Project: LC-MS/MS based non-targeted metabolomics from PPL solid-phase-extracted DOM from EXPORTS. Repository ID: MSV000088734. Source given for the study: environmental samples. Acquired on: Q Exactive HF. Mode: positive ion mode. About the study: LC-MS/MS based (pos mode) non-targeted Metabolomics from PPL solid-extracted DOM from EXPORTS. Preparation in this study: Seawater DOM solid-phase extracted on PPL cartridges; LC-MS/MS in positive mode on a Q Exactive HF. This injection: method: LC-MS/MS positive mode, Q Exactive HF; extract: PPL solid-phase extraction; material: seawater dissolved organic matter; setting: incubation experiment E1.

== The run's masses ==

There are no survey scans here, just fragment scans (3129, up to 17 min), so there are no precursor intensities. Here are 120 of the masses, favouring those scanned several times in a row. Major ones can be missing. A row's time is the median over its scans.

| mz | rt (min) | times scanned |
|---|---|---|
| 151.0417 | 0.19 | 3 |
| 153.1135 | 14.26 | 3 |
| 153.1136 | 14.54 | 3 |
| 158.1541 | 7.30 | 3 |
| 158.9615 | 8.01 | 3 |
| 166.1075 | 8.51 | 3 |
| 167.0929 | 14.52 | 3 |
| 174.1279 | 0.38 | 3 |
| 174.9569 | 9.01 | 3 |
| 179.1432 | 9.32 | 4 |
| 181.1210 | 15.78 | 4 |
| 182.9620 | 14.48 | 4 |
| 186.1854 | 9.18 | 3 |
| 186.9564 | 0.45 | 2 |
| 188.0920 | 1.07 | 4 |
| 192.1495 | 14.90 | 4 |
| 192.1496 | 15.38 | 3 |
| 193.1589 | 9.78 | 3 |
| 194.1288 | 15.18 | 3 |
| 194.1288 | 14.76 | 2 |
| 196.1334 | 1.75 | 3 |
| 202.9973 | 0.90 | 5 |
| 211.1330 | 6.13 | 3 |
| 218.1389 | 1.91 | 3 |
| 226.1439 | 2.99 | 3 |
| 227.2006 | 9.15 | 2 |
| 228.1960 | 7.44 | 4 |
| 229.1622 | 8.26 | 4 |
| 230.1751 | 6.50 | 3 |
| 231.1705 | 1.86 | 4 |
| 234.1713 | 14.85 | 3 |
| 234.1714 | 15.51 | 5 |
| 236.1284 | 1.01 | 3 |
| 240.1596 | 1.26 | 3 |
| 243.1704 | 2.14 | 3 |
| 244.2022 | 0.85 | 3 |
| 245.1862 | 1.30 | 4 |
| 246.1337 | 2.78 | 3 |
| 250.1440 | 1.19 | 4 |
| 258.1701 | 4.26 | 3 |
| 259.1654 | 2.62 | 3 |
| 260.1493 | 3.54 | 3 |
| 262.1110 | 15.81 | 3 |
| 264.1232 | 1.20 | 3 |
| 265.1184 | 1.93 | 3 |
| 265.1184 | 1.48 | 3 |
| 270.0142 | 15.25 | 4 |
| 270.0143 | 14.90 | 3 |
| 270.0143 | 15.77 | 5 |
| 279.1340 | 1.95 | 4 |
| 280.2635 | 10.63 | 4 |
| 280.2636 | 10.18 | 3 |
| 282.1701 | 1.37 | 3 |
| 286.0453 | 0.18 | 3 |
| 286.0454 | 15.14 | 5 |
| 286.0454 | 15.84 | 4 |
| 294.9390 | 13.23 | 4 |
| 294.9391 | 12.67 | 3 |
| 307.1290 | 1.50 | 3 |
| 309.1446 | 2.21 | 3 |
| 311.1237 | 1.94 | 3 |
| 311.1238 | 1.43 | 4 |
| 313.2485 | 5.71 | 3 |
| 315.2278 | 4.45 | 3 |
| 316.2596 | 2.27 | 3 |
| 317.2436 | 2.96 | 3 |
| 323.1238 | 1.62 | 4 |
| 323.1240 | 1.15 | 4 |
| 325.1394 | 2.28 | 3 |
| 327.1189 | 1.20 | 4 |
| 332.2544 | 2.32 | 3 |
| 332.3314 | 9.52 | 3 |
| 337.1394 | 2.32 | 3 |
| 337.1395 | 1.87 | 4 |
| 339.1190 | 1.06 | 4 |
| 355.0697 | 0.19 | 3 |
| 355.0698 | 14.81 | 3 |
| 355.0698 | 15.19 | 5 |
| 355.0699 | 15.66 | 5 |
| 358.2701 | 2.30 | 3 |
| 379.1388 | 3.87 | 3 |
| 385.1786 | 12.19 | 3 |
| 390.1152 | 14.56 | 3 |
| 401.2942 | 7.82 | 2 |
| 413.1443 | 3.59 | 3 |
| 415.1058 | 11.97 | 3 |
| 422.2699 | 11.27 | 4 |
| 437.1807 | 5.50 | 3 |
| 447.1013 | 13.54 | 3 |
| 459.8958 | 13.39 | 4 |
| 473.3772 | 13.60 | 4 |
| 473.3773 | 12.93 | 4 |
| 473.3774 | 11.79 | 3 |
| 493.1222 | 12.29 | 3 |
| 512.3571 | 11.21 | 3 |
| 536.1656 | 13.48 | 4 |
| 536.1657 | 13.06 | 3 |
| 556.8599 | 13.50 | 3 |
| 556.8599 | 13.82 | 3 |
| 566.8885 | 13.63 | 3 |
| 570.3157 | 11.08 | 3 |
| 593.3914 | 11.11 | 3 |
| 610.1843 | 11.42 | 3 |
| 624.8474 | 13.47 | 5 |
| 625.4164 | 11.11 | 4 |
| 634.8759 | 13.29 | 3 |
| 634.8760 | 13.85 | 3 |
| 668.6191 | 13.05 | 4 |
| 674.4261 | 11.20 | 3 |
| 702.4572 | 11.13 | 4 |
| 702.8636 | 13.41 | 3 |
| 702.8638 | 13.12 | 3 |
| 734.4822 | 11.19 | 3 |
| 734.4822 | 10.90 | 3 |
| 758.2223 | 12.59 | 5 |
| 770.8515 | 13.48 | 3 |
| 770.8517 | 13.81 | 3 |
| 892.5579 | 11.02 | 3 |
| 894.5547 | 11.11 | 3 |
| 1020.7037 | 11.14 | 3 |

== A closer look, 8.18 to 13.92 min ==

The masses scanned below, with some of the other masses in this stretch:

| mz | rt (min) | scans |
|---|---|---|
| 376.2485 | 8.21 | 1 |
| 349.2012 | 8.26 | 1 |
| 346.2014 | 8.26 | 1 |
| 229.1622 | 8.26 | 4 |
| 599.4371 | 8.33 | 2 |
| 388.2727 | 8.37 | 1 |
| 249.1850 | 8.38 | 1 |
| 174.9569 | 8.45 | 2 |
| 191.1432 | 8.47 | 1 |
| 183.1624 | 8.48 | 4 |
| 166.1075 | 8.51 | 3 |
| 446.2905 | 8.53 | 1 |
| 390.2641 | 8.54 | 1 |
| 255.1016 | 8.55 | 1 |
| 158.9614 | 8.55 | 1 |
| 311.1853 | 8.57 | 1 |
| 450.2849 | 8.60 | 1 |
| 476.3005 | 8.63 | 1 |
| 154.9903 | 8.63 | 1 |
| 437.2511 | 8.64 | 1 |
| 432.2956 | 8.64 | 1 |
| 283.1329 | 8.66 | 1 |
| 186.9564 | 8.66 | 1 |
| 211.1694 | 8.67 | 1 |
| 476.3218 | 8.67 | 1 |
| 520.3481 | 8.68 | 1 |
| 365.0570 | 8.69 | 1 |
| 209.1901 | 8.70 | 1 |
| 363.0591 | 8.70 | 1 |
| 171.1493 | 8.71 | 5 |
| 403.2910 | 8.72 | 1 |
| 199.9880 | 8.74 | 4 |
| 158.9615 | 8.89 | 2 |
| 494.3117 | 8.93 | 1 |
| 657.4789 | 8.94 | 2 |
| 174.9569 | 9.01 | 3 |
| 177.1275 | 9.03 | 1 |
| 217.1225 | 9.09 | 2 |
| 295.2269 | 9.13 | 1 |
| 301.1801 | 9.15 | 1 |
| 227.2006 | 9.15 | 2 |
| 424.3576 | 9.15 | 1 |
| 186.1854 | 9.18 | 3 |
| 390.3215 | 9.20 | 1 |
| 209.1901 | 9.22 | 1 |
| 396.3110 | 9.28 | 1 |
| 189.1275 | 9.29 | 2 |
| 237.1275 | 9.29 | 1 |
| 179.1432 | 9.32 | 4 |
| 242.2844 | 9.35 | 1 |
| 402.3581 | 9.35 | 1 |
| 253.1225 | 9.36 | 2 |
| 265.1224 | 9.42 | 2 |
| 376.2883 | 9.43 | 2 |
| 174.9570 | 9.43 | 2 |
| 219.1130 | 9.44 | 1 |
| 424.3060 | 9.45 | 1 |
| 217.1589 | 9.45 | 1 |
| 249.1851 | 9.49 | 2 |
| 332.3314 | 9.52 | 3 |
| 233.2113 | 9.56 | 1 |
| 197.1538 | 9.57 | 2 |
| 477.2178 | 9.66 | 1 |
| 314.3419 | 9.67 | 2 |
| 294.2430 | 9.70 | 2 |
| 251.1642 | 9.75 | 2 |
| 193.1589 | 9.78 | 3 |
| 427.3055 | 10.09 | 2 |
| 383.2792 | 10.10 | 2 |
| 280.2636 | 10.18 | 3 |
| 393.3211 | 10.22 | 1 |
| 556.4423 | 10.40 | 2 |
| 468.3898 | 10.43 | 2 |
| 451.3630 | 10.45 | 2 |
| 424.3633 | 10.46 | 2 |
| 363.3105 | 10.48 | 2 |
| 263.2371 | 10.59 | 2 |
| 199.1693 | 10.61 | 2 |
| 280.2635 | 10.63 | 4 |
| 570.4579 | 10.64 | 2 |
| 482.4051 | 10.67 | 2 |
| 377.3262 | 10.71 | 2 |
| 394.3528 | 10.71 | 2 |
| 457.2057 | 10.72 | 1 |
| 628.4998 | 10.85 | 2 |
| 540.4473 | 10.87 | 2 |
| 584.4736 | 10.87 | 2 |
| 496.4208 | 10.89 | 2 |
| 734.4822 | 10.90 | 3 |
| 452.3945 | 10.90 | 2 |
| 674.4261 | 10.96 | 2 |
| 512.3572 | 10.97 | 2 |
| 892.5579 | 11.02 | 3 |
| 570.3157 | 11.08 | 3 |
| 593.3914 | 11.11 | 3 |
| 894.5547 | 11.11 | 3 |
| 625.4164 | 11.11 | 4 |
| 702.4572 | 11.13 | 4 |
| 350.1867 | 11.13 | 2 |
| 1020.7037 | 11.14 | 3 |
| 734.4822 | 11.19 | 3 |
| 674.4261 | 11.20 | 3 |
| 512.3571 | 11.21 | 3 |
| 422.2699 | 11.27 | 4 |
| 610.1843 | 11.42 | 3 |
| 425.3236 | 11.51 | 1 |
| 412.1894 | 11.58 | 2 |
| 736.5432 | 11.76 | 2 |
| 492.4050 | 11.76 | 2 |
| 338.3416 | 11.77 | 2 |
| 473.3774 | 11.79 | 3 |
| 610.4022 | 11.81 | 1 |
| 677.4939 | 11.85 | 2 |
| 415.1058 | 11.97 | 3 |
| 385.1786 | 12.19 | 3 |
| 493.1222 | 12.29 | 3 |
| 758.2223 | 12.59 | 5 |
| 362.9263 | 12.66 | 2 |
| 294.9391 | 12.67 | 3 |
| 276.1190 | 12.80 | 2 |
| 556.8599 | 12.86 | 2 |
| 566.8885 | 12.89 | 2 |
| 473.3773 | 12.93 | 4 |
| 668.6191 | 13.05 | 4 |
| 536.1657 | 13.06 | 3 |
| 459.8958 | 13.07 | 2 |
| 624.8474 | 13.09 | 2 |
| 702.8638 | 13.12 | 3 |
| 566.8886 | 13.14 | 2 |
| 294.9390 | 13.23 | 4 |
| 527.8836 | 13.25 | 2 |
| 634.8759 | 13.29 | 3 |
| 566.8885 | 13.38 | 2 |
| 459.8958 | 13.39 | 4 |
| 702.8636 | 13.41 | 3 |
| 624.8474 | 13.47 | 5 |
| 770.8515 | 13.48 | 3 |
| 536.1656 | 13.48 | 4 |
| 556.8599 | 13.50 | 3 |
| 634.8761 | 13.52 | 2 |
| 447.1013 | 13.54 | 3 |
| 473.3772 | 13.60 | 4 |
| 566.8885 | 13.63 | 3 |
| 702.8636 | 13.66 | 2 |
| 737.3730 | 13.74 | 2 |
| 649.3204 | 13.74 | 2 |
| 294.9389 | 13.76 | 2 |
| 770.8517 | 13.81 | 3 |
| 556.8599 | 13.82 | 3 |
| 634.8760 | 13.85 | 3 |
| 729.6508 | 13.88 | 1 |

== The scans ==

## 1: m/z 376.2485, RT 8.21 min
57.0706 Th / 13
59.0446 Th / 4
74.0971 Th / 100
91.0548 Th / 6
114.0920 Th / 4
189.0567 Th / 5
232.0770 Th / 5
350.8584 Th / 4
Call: Composition C22H34NO4+; not identified further. Confidence 0.98.
Peaks: 57.0706 = C4H9+; 74.0971 = C4H12N+; 91.0548 = C7H7+; 114.0920 = C6H12NO+

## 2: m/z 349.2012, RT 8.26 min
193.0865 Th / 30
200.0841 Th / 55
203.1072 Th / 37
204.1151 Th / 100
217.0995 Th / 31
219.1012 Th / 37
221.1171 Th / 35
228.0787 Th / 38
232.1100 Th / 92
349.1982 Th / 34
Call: Likely formula C20H28O5 ([M+H]+, ion C20H29O5+). Confidence 0.84.
Peaks: 193.0865 = C11H13O3+ (C9H16O2 lost); 200.0841 = C13H12O2+•; 203.1072 = C13H15O2+ (C7H14O3 lost); 204.1151 = C13H16O2+•; 221.1171 = C13H17O3+ (C7H12O2 lost); 232.1100 = C14H16O3+•; 349.1982 = C20H29O5+ (precursor)

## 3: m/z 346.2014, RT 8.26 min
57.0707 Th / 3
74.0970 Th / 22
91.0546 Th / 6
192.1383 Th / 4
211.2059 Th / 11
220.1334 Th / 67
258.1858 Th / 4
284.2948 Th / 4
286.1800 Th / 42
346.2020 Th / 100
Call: Composition C20H28NO4+; not identified further. Confidence 0.99.
Peaks: 57.0707 = C4H9+; 74.0970 = C4H12N+; 91.0546 = C7H7+; 192.1383 = C12H18NO+ (C8H10O3 lost); 220.1334 = C13H18NO2+ (C7H10O2 lost); 258.1858 = C17H24NO+ (C3H4O3 lost); 346.2020 = C20H28NO4+ (precursor)

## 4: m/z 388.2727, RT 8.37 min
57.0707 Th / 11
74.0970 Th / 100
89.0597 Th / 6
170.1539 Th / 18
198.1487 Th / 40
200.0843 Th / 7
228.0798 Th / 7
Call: Small ions: 89.0597 C4H9O2+, 74.0970 C4H12N+. Formula: undetermined. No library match.

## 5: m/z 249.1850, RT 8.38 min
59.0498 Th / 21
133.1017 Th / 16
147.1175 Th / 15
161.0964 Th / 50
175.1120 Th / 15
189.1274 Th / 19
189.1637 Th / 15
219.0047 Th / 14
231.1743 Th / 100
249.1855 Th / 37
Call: Likely formula C16H24O2 ([M+H]+, ion C16H25O2+). Confidence 0.81.
Peaks: 59.0498 = C3H7O+ (C13H18O lost); 133.1017 = C10H13+ (C6H12O2 lost); 147.1175 = C11H15+ (C5H10O2 lost); 161.0964 = C11H13O+ (C5H12O lost); 175.1120 = C12H15O+ (C4H10O lost); 189.1274 = C13H17O+ (C3H8O lost); 189.1637 = C14H21+ (C2H4O2 lost); 231.1743 = C16H23O+ (H2O lost); 249.1855 = C16H25O2+ (precursor)

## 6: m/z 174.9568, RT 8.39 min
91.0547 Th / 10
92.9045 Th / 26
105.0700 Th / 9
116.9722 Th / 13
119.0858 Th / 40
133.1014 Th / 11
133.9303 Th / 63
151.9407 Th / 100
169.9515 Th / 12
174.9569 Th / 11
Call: Reads as inorganic or metal-containing ion. Confidence 0.80.

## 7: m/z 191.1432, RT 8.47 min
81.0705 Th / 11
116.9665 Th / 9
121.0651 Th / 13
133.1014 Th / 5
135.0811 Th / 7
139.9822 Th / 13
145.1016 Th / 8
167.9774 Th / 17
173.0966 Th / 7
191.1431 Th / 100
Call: Composition C13H19O+; not identified further. Confidence 0.98.
Peaks: 81.0705 = C6H9+ (C7H10O lost); 121.0651 = C8H9O+ (C5H10 lost); 133.1014 = C10H13+ (C3H6O lost); 135.0811 = C9H11O+ (C4H8 lost); 145.1016 = C11H13+ (C2H6O lost); 191.1431 = C13H19O+ (precursor)

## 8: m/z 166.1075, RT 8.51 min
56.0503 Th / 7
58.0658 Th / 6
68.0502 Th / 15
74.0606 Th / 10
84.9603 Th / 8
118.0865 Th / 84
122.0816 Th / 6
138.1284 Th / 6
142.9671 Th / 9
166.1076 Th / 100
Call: Likely formula C6H15NO4 ([M+H]+, ion C6H16NO4+). Confidence 0.88.
Candidates for C6H15NO4 [M+H]+, with the chance of each: 2-hydroxy-N,N-bis(2-hydroxyethyl)ethanamine oxide, [O-][N+](CCO)(CCO)CCO (0.47); other (0.53)
Peaks: 56.0503 = C3H6N+; 58.0658 = C3H8N+ (C3H8O4 lost); 68.0502 = C4H6N+; 74.0606 = C3H8NO+ (C3H8O3 lost); 118.0865 = C5H12NO2+ (CH4O2 lost); 122.0816 = C4H12NO3+ (C2H4O lost); 166.1076 = C6H16NO4+ (precursor)

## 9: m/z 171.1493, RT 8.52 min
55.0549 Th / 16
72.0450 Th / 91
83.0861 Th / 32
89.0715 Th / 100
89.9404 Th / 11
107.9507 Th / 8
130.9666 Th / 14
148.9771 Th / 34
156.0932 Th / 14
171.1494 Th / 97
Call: Likely formula C9H18N2O ([M+H]+, ion C9H19N2O+). Confidence 0.88.
Candidates for C9H18N2O [M+H]+, with the chance of each: 3-Cyclohexyl-1,1-dimethylurea, CN(C)C(=O)NC1CCCCC1 (0.49); other (0.51)
Peaks: 55.0549 = C4H7+ (C5H12N2O lost); 72.0450 = C3H6NO+ (C6H13N lost); 83.0861 = C6H11+ (C3H8N2O lost); 89.0715 = C3H9N2O+ (C6H10 lost); 171.1494 = C9H19N2O+ (precursor)

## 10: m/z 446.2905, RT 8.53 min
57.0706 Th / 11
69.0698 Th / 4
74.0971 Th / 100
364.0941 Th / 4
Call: Tentative composition C26H40NO5+. Another ion of the same compound would help confirm this. Confidence 0.57.
Peaks: 57.0706 = C4H9+; 74.0971 = C4H12N+

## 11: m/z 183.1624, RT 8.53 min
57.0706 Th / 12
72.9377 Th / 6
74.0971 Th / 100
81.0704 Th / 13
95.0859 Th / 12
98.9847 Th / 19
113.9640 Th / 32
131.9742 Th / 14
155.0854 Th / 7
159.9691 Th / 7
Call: Small ions: 74.0971 C4H12N+. Formula: undetermined. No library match.

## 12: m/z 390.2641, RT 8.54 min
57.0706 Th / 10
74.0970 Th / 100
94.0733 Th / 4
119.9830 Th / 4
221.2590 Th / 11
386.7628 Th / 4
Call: Tentative composition C23H36NO4+. Confidence 0.70.
Peaks: 57.0706 = C4H9+; 74.0970 = C4H12N+

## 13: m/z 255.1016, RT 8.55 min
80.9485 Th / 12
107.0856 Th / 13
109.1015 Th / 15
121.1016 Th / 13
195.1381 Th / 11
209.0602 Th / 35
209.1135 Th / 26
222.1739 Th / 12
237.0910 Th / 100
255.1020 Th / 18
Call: Likely formula C16H14O3 ([M+H]+, ion C16H15O3+). Confidence 0.87.
Peaks: 107.0856 = C8H11+ (C8H4O3 lost); 209.0602 = C14H9O2+ (C2H6O lost); 237.0910 = C16H13O2+ (H2O lost); 255.1020 = C16H15O3+ (precursor)

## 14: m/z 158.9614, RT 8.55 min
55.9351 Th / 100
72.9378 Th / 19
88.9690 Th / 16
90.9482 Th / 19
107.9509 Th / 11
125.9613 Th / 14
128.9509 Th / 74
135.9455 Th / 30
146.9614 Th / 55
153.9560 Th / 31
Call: Reads as salt cluster ion. Confidence 0.80.

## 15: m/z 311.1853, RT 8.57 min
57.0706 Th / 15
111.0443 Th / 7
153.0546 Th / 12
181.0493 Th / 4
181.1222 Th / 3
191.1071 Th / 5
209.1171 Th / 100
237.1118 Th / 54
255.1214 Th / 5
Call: Likely formula C17H26O5 ([M+H]+, ion C17H27O5+). Confidence 0.88.
Peaks: 57.0706 = C4H9+; 111.0443 = C6H7O2+; 153.0546 = C8H9O3+ (C9H18O2 lost); 181.0493 = C9H9O4+ (C8H18O lost); 191.1071 = C12H15O2+ (C5H12O3 lost); 209.1171 = C12H17O3+ (C5H10O2 lost)

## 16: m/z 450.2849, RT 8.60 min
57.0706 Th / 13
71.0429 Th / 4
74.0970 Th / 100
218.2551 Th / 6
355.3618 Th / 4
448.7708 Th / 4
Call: Tentative composition C25H40NO6+. A better scan would help confirm this. Confidence 0.74.
Peaks: 57.0706 = C4H9+

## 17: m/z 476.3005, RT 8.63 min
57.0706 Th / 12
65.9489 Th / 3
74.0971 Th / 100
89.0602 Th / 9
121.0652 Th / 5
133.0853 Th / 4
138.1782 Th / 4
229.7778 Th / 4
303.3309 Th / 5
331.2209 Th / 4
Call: Tentative composition C27H42NO6+. A better scan would help confirm this. Confidence 0.83.
Peaks: 57.0706 = C4H9+; 121.0652 = C8H9O+

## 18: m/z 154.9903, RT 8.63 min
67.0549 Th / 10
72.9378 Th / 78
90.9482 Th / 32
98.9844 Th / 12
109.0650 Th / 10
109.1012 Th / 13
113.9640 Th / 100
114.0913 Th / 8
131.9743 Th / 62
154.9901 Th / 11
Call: Reads as inorganic or metal-containing ion. Confidence 0.80.

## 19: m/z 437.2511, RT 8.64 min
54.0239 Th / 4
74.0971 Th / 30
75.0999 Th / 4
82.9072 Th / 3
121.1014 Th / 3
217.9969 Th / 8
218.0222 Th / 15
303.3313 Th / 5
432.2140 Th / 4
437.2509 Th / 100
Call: Composition C22H38NaO7+; not identified further. Another ion of the same compound would help confirm this.

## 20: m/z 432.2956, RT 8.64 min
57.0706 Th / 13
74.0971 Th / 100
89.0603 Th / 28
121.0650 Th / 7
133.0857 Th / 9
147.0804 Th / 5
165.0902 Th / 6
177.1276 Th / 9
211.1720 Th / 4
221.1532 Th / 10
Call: Composition C22H42NO7+; not identified further. Confidence 0.99.
Peaks: 57.0706 = C4H9+; 89.0603 = C4H9O2+; 121.0650 = C8H9O+; 133.0857 = C6H13O3+; 147.0804 = C10H11O+; 177.1276 = C12H17O+

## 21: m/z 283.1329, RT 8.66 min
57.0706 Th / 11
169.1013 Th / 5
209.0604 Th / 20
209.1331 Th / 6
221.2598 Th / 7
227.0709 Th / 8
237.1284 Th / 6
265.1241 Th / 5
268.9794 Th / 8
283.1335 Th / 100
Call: Likely formula C18H18O3 ([M+H]+, ion C18H19O3+). Confidence 0.85.
Peaks: 57.0706 = C4H9+; 169.1013 = C13H13+ (C5H6O3 lost); 209.0604 = C14H9O2+ (C4H10O lost); 209.1331 = C16H17+ (C2H2O3 lost); 227.0709 = C14H11O3+ (C4H8 lost); 237.1284 = C17H17O+ (CH2O2 lost); 265.1241 = C18H17O2+ (H2O lost); 283.1335 = C18H19O3+ (precursor)

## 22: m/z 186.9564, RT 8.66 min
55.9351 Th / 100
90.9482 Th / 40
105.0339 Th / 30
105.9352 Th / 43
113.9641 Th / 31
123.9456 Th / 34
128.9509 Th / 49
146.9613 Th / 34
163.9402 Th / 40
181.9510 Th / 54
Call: Reads as inorganic or metal-containing ion. Confidence 0.80.

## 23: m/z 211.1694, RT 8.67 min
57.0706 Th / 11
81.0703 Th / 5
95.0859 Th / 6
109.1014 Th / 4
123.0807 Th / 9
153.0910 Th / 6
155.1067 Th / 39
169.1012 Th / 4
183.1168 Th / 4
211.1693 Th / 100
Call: Likely formula C13H22O2 ([M+H]+, ion C13H23O2+). Confidence 0.73.
Peaks: 57.0706 = C4H9+ (C9H14O2 lost); 81.0703 = C6H9+ (C7H14O2 lost); 95.0859 = C7H11+ (C6H12O2 lost); 109.1014 = C8H13+ (C5H10O2 lost); 123.0807 = C8H11O+ (C5H12O lost); 153.0910 = C9H13O2+ (C4H10 lost); 155.1067 = C9H15O2+ (C4H8 lost); 211.1693 = C13H23O2+ (precursor)

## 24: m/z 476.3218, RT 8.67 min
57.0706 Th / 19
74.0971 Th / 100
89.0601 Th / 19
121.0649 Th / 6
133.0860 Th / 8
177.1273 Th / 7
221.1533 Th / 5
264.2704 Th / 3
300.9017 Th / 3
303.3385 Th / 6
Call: Tentative composition C24H46NO8+. This spectrum alone may not be enough to confirm it. Confidence 0.51.
Peaks: 57.0706 = C4H9+; 89.0601 = C4H9O2+; 121.0649 = C8H9O+; 133.0860 = C6H13O3+; 177.1273 = C12H17O+

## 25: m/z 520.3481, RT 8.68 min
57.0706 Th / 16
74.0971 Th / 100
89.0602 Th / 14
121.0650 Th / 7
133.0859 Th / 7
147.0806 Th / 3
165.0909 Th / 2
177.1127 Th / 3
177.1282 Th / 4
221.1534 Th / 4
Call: Tentative composition C26H50NO9+. Confidence 0.81.
Peaks: 57.0706 = C4H9+; 89.0602 = C4H9O2+; 121.0650 = C8H9O+; 133.0859 = C6H13O3+; 177.1282 = C12H17O+

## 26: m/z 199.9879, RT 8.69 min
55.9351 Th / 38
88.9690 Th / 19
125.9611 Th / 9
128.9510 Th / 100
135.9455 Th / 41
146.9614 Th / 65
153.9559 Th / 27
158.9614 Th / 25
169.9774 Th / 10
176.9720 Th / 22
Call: Reads as inorganic or metal-containing ion. Confidence 0.80.

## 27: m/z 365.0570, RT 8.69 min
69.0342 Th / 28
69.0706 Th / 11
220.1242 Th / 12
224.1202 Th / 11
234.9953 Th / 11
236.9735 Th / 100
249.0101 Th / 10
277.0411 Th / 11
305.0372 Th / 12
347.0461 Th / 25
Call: Losses from the precursor: C2H4O2 to 305.0372. Small ions: 69.0706 C5H9+, 69.0342 C4H5O+. Formula: undetermined. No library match.

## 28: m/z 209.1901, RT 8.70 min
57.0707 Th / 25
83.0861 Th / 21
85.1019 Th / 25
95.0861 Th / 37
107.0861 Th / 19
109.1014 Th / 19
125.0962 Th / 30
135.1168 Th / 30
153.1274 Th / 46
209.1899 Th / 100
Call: Composition C14H25O+; not identified further. Confidence 1.00.
Peaks: 57.0707 = C4H9+ (C10H16O lost); 83.0861 = C6H11+ (C8H14O lost); 85.1019 = C6H13+ (C8H12O lost); 95.0861 = C7H11+ (C7H14O lost); 107.0861 = C8H11+ (C6H14O lost); 109.1014 = C8H13+ (C6H12O lost); 125.0962 = C8H13O+ (C6H12 lost); 135.1168 = C10H15+ (C4H10O lost); 153.1274 = C10H17O+ (C4H8 lost); 209.1899 = C14H25O+ (precursor)

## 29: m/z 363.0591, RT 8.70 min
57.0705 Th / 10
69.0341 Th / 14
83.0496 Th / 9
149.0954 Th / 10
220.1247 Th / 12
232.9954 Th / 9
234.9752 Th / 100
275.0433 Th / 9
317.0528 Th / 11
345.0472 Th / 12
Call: Likely formula C18H19BrO3 ([M+H]+, ion C18H20BrO3+). Confidence 0.80.
Peaks: 57.0705 = C4H9+; 69.0341 = C4H5O+; 83.0496 = C5H7O+; 220.1247 = C17H16+•; 234.9752 = C11H8BrO+ (C7H12O2 lost); 275.0433 = C15H16Br+ (C3H4O3 lost)

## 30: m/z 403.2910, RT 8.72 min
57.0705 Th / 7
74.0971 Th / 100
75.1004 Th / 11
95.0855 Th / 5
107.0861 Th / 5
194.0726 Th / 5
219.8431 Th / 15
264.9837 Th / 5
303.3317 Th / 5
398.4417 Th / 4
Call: Small ions: 107.0861 C8H11+, 74.0971 C4H12N+, 57.0705 C4H9+. Formula: undetermined. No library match.

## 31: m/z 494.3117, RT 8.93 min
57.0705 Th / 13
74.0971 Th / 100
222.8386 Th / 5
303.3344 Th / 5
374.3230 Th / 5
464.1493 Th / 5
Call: Composition C27H44NO7+; not identified further. Another ion of the same compound would help confirm this. Confidence 0.91.
Peaks: 57.0705 = C4H9+; 74.0971 = C4H12N+

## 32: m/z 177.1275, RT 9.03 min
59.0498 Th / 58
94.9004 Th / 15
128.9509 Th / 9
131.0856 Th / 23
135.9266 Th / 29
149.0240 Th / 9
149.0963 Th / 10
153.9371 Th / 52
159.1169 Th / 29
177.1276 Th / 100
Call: Composition C12H17O+; not identified further. Confidence 1.00.
Peaks: 59.0498 = C3H7O+ (C9H10 lost); 131.0856 = C10H11+ (C2H6O lost); 149.0963 = C10H13O+ (C2H4 lost); 159.1169 = C12H15+ (H2O lost); 177.1276 = C12H17O+ (precursor)

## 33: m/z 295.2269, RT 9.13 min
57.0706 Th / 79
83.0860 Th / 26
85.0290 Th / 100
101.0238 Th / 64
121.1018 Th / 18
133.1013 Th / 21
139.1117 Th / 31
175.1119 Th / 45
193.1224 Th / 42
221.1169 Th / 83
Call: Composition C18H31O3+; not identified further. Confidence 1.00.
Peaks: 57.0706 = C4H9+; 83.0860 = C6H11+; 85.0290 = C4H5O2+; 101.0238 = C4H5O3+ (C14H26 lost); 121.1018 = C9H13+ (C9H18O3 lost); 133.1013 = C10H13+ (C8H18O3 lost); 139.1117 = C9H15O+ (C9H16O2 lost); 193.1224 = C12H17O2+ (C6H14O lost)

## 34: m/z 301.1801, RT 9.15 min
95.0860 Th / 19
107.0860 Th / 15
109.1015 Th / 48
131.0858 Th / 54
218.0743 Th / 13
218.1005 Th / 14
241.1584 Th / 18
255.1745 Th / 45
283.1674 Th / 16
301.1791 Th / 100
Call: Likely formula C19H24O3 ([M+H]+, ion C19H25O3+). Confidence 0.89.
Candidates for C19H24O3 [M+H]+, with the chance of each: Angustanoic acid G, CC(=O)c1ccc2c(c1)CCC1C(C)(C(=O)O)CCCC21C (0.49); other (0.51)
Peaks: 95.0860 = C7H11+; 107.0860 = C8H11+ (C11H14O3 lost); 109.1015 = C8H13+ (C11H12O3 lost); 131.0858 = C10H11+ (C9H14O3 lost); 255.1745 = C18H23O+ (CH2O2 lost); 301.1791 = C19H25O3+ (precursor)

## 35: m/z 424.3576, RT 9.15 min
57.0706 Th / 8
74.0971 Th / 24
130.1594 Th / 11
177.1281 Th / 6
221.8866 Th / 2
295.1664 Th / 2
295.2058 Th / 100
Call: Likely formula C29H45NO ([M+H]+, ion C29H46NO+). Confidence 0.70.
Candidates for C29H45NO [M+H]+, with the chance of each: CC(C)(C)c1cc(C(c2ccccc2)N(C(C)(C)C)C(C)(C)C)c(O)c(C(C)(C)C)c1 (in silico) (0.08); 2,6-ditert-butyl-4-[(dibutylamino)-phenylmethyl]phenol, CCCCN(CCCC)C(c1ccccc1)c1cc(C(C)(C)C)c(O)c(C(C)(C)C)c1 (0.06); other (0.86)
Peaks: 57.0706 = C4H9+; 74.0971 = C4H12N+; 130.1594 = C8H20N+; 177.1281 = C12H17O+; 295.2058 = C21H27O+ (C8H19N lost)

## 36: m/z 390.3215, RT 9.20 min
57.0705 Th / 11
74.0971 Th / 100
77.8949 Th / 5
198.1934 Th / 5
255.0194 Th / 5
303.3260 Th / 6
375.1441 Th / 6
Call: Tentative composition C21H44NO5+. Confidence 0.71.
Peaks: 57.0705 = C4H9+; 74.0971 = C4H12N+

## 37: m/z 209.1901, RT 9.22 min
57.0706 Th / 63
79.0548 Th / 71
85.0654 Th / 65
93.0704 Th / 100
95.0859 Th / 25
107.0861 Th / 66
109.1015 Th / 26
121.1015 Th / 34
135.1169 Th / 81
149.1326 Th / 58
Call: Likely formula C14H24O ([M+H]+, ion C14H25O+). Confidence 0.71.
Peaks: 57.0706 = C4H9+ (C10H16O lost); 79.0548 = C6H7+ (C8H18O lost); 85.0654 = C5H9O+ (C9H16 lost); 93.0704 = C7H9+ (C7H16O lost); 95.0859 = C7H11+ (C7H14O lost); 107.0861 = C8H11+ (C6H14O lost); 109.1015 = C8H13+ (C6H12O lost); 121.1015 = C9H13+ (C5H12O lost); 135.1169 = C10H15+ (C4H10O lost); 149.1326 = C11H17+ (C3H8O lost)

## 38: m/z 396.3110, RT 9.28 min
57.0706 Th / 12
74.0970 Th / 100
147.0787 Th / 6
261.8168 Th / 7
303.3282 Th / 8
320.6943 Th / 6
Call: Composition C23H42NO4+; not identified further. Confidence 0.96.
Peaks: 57.0706 = C4H9+; 74.0970 = C4H12N+

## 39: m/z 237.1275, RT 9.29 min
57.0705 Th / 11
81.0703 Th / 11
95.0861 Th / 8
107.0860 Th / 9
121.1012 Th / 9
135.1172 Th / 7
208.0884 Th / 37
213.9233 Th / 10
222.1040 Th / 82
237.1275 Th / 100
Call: Composition C17H17O+; not identified further. Confidence 0.97.
Peaks: 57.0705 = C4H9+ (C13H8O lost); 81.0703 = C6H9+ (C11H8O lost); 95.0861 = C7H11+ (C10H6O lost); 107.0860 = C8H11+ (C9H6O lost); 121.1012 = C9H13+ (C8H4O lost); 208.0884 = C15H12O+•; 222.1040 = C16H14O+•; 237.1275 = C17H17O+ (precursor)

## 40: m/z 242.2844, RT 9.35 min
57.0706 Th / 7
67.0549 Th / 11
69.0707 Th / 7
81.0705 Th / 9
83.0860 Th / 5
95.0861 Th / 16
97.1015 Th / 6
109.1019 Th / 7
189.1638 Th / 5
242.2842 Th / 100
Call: Composition C16H36N+; not identified further.

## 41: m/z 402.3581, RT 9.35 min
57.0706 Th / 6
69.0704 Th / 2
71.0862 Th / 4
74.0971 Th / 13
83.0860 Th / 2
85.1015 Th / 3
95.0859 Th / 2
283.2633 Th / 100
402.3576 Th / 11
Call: Composition C23H48NO4+; not identified further. Confidence 0.99.
Peaks: 57.0706 = C4H9+; 74.0971 = C4H12N+; 283.2633 = C18H35O2+ (C5H13NO2 lost); 402.3576 = C23H48NO4+ (precursor)

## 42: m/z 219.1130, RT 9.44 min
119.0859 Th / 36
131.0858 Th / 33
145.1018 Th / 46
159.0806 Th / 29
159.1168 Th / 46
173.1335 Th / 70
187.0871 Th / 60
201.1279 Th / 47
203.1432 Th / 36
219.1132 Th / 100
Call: Tentative composition C12H15N2O2+. This spectrum alone may not be enough to confirm it. Confidence 0.79.
Candidates for C12H14N2O2 [M+H]+, with the chance of each: 2,2,4-trimethyl-6-nitro-1H-quinoline, CC1=CC(C)(C)Nc2ccc([N+](=O)[O-])cc21 (0.22); 2,2,4-trimethyl-7-nitro-1H-quinoline, CC1=CC(C)(C)Nc2cc([N+](=O)[O-])ccc21 (0.15); 1,3,3-trimethyl-2-methylidene-5-nitroindole, C=C1N(C)c2ccc([N+](=O)[O-])cc2C1(C)C (0.04); other (0.59)
Peaks: 119.0859 = C9H11+ (C3H4N2O2 lost); 131.0858 = C10H11+ (C2H4N2O2 lost); 145.1018 = C11H13+ (CH2N2O2 lost); 159.0806 = C11H11O+ (CH4N2O lost); 187.0871 = C11H11N2O+ (CH4O lost); 219.1132 = C12H15N2O2+ (precursor)

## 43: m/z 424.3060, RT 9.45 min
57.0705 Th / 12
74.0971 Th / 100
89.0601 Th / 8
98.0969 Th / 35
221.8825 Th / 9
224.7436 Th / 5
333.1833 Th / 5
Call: Composition C24H42NO5+; not identified further. Confidence 0.90.
Peaks: 57.0705 = C4H9+; 74.0971 = C4H12N+; 98.0969 = C6H12N+

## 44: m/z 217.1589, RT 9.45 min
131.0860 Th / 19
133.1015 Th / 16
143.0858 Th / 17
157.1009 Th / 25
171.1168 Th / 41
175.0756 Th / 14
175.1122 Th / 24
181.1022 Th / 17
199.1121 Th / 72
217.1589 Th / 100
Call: Composition C15H21O+; not identified further. Confidence 0.97.
Peaks: 131.0860 = C10H11+ (C5H10O lost); 133.1015 = C10H13+ (C5H8O lost); 143.0858 = C11H11+ (C4H10O lost); 157.1009 = C12H13+ (C3H8O lost); 171.1168 = C13H15+ (C2H6O lost); 175.1122 = C12H15O+ (C3H6 lost); 217.1589 = C15H21O+ (precursor)

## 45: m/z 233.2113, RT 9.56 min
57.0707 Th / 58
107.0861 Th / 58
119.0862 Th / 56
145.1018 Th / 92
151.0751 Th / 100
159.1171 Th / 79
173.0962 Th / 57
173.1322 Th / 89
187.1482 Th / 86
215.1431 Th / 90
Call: Likely formula C13H28O3 ([M+H]+, ion C13H29O3+).

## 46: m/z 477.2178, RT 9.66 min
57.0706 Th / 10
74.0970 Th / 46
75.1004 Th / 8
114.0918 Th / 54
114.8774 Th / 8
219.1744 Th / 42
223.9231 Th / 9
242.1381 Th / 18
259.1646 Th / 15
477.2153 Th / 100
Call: Small ions: 114.0918 C6H12NO+, 74.0970 C4H12N+. Formula: undetermined. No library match.

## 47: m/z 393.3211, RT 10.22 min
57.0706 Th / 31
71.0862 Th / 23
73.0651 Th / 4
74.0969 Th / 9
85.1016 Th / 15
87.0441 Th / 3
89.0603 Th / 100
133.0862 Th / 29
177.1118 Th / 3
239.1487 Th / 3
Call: [M+H]+ of C21H44O6; a weak lead is 2-[2-[2-[2-(2-undecoxyethoxy)ethoxy]ethoxy]ethoxy]ethanol, CCCCCCCCCCCOCCOCCOCCOCCOCCO or something close to it. Confidence 0.70. Likely class: Organooxygen compounds.
Peaks: 57.0706 = C4H9+; 71.0862 = C5H11+; 73.0651 = C4H9O+; 85.1016 = C6H13+

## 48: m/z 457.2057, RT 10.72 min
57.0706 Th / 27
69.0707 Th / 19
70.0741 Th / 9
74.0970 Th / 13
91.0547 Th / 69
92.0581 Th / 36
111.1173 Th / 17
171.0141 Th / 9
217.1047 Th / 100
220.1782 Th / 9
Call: Small ions: 111.1173 C8H15+, 91.0547 C7H7+, 74.0970 C4H12N+. Formula: undetermined. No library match.

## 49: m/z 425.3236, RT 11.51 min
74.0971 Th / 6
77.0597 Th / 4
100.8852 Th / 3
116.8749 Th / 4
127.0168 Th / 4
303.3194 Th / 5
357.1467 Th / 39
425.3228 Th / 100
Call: Small ions: 77.0597 C3H9O2+, 74.0971 C4H12N+. Formula: undetermined. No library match.

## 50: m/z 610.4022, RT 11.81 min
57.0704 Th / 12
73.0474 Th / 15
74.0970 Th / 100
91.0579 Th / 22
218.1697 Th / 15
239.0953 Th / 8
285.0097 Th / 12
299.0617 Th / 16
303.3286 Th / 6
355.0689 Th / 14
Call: Small ions: 74.0970 C4H12N+, 57.0704 C4H9+. Formula: undetermined. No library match.

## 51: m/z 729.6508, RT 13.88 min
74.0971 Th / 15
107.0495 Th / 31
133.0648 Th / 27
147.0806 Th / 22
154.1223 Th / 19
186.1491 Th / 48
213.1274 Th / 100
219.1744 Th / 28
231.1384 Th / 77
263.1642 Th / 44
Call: Small ions: 147.0806 C10H11O+, 133.0648 C9H9O+, 107.0495 C7H7O+, 74.0971 C4H12N+. Formula: undetermined. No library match.

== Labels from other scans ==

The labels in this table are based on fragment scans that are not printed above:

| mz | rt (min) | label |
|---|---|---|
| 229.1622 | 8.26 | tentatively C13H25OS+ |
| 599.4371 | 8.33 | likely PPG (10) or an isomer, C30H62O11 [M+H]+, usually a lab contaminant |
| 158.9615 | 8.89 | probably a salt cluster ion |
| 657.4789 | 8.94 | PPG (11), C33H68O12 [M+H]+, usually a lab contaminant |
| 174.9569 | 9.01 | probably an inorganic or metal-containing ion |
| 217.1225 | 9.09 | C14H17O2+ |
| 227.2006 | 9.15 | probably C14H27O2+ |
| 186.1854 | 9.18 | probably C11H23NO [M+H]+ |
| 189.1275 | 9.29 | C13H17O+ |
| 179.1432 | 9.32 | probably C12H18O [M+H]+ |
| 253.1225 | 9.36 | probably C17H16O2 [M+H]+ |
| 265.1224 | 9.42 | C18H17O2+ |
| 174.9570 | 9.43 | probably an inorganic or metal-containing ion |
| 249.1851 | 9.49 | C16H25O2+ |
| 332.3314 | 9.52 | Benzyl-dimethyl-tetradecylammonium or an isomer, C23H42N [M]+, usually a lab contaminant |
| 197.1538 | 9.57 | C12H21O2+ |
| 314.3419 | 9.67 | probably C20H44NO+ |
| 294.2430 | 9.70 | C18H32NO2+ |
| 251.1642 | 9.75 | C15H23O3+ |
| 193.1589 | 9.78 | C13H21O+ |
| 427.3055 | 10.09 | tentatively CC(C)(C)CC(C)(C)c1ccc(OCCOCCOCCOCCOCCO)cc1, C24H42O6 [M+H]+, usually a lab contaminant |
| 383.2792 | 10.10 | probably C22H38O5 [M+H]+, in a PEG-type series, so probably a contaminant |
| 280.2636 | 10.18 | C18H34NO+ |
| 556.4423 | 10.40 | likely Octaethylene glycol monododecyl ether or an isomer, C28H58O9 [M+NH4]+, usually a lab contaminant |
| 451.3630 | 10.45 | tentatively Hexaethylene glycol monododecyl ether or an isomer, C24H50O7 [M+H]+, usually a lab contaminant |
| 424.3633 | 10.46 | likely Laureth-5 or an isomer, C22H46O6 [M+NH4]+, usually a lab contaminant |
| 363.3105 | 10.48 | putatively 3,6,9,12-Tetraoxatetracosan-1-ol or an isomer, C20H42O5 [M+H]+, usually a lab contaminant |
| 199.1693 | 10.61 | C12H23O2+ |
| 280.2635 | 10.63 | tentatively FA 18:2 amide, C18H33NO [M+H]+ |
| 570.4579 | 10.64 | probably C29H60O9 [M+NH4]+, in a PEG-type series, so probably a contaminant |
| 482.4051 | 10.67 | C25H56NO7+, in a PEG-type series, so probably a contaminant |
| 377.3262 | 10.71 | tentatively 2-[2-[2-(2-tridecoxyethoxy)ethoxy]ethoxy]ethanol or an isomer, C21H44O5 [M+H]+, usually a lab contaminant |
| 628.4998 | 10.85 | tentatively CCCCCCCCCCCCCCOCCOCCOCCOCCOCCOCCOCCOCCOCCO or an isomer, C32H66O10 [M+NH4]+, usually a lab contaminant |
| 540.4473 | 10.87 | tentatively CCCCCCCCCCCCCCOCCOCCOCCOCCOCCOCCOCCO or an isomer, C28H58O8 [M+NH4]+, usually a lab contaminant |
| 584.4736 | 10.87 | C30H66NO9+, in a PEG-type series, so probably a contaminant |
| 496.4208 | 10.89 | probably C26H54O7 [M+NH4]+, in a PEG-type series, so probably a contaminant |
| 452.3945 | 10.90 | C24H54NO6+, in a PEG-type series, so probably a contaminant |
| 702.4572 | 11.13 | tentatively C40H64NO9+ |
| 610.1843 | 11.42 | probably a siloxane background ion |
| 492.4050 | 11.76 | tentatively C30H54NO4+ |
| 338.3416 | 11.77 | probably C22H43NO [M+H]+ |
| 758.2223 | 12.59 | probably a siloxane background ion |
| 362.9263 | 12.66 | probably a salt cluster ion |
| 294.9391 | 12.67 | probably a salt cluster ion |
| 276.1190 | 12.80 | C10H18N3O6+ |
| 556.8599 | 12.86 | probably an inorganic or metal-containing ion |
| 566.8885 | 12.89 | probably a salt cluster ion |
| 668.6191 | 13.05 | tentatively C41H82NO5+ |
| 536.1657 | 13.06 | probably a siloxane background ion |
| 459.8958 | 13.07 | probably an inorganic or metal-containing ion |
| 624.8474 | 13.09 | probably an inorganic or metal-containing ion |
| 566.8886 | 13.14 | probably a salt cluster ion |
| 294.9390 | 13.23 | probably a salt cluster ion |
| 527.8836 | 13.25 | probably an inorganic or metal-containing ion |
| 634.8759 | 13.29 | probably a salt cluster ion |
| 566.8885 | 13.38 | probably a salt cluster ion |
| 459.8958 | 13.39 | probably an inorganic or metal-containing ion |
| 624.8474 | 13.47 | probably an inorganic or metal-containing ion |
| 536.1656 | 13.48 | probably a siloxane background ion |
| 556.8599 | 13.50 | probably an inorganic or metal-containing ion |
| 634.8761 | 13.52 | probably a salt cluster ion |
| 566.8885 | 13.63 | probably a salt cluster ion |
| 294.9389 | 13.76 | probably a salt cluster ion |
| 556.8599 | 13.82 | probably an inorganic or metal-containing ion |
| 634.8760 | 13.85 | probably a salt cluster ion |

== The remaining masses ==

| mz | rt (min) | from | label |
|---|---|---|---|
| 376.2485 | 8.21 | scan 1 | C22H34NO4+ |
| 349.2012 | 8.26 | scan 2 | probably C20H28O5 [M+H]+ |
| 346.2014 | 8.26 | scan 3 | C20H28NO4+ |
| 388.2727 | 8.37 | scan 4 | unknown |
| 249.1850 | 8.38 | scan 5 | probably C16H24O2 [M+H]+ |
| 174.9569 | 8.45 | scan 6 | probably an inorganic or metal-containing ion |
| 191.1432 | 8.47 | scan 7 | C13H19O+ |
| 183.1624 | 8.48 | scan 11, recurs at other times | unknown (perhaps background, or a peak's tail) |
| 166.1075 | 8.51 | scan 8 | probably C6H15NO4 [M+H]+ |
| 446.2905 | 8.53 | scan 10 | tentatively C26H40NO5+ |
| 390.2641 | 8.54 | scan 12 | tentatively C23H36NO4+ |
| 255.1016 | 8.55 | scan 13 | probably C16H14O3 [M+H]+ |
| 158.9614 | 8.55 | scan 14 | probably a salt cluster ion |
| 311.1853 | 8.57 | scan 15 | probably C17H26O5 [M+H]+ |
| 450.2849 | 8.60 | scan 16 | tentatively C25H40NO6+ |
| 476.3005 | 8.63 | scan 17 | tentatively C27H42NO6+ |
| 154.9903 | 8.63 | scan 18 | probably an inorganic or metal-containing ion |
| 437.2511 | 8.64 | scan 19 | probably C22H38NaO7+ |
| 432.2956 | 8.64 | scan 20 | C22H42NO7+ |
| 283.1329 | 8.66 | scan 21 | probably C18H18O3 [M+H]+ |
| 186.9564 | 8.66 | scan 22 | probably an inorganic or metal-containing ion |
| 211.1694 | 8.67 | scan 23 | probably C13H22O2 [M+H]+ |
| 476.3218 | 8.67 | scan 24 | tentatively C24H46NO8+ |
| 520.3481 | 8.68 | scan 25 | tentatively C26H50NO9+ |
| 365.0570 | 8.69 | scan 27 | unknown |
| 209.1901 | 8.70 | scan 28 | C14H25O+ |
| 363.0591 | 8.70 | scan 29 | probably C18H19BrO3 [M+H]+ |
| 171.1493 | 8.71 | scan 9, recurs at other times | probably C9H18N2O [M+H]+ (perhaps background, or a peak's tail) |
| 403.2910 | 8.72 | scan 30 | unknown |
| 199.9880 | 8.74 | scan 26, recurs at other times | probably an inorganic or metal-containing ion (perhaps background, or a peak's tail) |
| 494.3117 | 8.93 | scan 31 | probably C27H44NO7+ |
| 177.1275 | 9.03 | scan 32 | C12H17O+ |
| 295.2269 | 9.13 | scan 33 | C18H31O3+ |
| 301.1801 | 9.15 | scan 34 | probably C19H24O3 [M+H]+ |
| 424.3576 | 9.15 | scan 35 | probably C29H45NO [M+H]+ |
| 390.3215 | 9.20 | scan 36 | tentatively C21H44NO5+ |
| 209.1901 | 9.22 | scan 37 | probably C14H24O [M+H]+ |
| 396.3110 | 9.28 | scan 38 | C23H42NO4+ |
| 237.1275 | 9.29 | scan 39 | C17H17O+ |
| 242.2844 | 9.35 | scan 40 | probably C16H36N+ |
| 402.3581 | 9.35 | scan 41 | C23H48NO4+ |
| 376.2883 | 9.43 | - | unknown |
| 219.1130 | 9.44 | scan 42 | tentatively C12H15N2O2+ |
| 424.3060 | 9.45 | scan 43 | C24H42NO5+ |
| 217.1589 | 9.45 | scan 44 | C15H21O+ |
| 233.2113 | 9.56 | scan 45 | probably C13H28O3 [M+H]+ |
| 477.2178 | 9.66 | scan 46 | unknown |
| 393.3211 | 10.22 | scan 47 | tentatively 2-[2-[2-[2-(2-undecoxyethoxy)ethoxy]ethoxy]ethoxy]ethanol or an isomer, C21H44O6 [M+H]+, usually a lab contaminant |
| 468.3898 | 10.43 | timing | probably [M+NH4]+ of the molecule that gives 451.3630 (tentatively Hexaethylene glycol monododecyl ether or an isomer), usually a lab contaminant |
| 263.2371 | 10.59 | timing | probably [M+H-NH3]+ of the molecule that gives 280.2635 (tentatively FA 18:2 amide) |
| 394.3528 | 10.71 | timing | probably [M+NH4]+ of the molecule that gives 377.3262 (C21H44O5), usually a lab contaminant |
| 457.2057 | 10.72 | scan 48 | unknown |
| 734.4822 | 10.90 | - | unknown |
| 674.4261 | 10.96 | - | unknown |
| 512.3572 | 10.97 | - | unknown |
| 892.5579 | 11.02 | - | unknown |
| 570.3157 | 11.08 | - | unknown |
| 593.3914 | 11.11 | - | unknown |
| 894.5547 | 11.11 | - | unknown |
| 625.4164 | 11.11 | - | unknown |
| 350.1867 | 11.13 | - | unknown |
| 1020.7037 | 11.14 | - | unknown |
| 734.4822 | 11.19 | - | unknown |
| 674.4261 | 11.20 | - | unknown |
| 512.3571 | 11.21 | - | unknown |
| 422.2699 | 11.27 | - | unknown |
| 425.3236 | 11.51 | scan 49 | unknown |
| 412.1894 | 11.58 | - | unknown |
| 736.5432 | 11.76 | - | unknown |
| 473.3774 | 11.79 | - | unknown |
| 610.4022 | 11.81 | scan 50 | unknown |
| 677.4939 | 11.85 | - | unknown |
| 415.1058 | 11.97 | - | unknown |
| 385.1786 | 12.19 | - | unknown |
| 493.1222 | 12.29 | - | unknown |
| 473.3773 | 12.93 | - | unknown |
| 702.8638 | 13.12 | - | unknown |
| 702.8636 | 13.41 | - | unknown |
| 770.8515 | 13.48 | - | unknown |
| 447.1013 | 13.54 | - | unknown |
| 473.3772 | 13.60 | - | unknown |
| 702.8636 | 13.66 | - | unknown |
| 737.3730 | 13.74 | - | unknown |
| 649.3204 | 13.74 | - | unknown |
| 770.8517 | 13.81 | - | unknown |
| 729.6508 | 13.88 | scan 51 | unknown |

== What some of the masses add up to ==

- At 10.45 min, 2 masses probably come from one molecule, tentatively Hexaethylene glycol monododecyl ether or an isomer (C24H50O7), usually a lab contaminant: 451.3630 [M+H]+ and 468.3898 [M+NH4]+.
- At 10.63 min, 2 masses probably come from one molecule, tentatively FA 18:2 amide (C18H33NO): 280.2635 [M+H]+ and 263.2371 [M+H-NH3]+.
- At 10.71 min, 2 masses probably come from one molecule, tentatively 2-[2-[2-(2-tridecoxyethoxy)ethoxy]ethoxy]ethanol or an isomer (C21H44O5), usually a lab contaminant: 377.3262 [M+H]+ and 394.3528 [M+NH4]+.